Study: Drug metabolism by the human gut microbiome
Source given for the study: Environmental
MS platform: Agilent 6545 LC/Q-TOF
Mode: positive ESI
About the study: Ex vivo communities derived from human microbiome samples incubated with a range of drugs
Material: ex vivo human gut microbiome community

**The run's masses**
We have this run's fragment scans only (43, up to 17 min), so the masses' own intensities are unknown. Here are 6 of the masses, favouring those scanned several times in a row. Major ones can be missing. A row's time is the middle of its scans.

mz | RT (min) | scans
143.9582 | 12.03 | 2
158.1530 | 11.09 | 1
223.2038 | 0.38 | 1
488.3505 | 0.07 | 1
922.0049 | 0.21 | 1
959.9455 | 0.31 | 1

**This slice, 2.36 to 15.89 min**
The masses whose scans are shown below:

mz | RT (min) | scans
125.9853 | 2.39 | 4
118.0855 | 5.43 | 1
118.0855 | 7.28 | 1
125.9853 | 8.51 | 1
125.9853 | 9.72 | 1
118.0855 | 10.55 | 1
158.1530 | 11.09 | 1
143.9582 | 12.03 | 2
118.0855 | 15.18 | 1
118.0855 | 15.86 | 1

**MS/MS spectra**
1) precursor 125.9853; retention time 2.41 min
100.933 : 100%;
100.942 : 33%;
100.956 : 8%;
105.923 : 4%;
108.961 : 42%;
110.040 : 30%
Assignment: Reads as inorganic or metal-containing ion. Confidence 0.80.

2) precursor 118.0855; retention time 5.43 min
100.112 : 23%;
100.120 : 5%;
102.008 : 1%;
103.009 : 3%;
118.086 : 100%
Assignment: Ion formula probably C5H12NO2+.

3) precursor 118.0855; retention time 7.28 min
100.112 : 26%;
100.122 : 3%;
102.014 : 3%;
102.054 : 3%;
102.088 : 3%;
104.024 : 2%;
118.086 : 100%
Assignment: Ion formula probably C5H12NO2+.

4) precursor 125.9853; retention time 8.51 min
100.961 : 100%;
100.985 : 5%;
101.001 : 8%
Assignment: Reads as inorganic or metal-containing ion. This scan alone may not settle the call. Confidence 0.70.

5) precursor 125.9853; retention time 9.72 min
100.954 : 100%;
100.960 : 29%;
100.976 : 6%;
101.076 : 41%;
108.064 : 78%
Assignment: Reads as inorganic or metal-containing ion. This scan alone may not settle the call. Confidence 0.77.

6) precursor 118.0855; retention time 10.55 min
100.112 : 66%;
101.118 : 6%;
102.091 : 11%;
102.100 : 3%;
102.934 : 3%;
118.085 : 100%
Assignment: Ion formula probably C5H12NO2+.

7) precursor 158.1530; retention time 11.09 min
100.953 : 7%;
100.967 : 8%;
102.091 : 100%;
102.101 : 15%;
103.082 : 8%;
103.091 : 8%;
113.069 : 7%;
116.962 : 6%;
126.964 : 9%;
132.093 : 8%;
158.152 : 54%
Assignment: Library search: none. Formula candidates: C9H20NO+, score 0.09. Neutral losses: C4H8 to 102.091.

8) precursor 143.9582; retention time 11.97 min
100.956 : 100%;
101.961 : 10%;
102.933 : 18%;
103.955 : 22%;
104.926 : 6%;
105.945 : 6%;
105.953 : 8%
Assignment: Reads as inorganic or metal-containing ion. Confidence 0.80.

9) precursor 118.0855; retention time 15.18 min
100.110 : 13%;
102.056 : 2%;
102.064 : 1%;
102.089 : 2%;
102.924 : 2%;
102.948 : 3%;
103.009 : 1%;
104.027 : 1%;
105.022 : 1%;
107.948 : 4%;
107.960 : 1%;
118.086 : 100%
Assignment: Ion formula probably C5H12NO2+. This scan alone may not settle the call.

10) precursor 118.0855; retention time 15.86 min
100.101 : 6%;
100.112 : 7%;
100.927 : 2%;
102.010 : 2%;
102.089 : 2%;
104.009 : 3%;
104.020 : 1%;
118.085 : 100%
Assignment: Ion formula probably C5H12NO2+. This scan alone may not settle the call.

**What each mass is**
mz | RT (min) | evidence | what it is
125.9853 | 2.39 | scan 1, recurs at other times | probably an inorganic or metal-containing ion (perhaps background, or a peak's tail)
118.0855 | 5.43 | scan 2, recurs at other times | tentatively C5H12NO2+ (perhaps background, or a peak's tail)
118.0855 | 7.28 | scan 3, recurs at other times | tentatively C5H12NO2+ (perhaps background, or a peak's tail)
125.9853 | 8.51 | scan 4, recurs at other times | probably an inorganic or metal-containing ion (perhaps background, or a peak's tail)
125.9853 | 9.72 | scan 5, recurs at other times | probably an inorganic or metal-containing ion (perhaps background, or a peak's tail)
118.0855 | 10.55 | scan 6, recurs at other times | tentatively C5H12NO2+ (perhaps background, or a peak's tail)
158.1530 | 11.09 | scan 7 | unassigned
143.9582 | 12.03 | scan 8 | probably an inorganic or metal-containing ion
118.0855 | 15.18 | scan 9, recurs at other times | tentatively C5H12NO2+ (perhaps background, or a peak's tail)
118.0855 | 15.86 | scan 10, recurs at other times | tentatively C5H12NO2+ (perhaps background, or a peak's tail)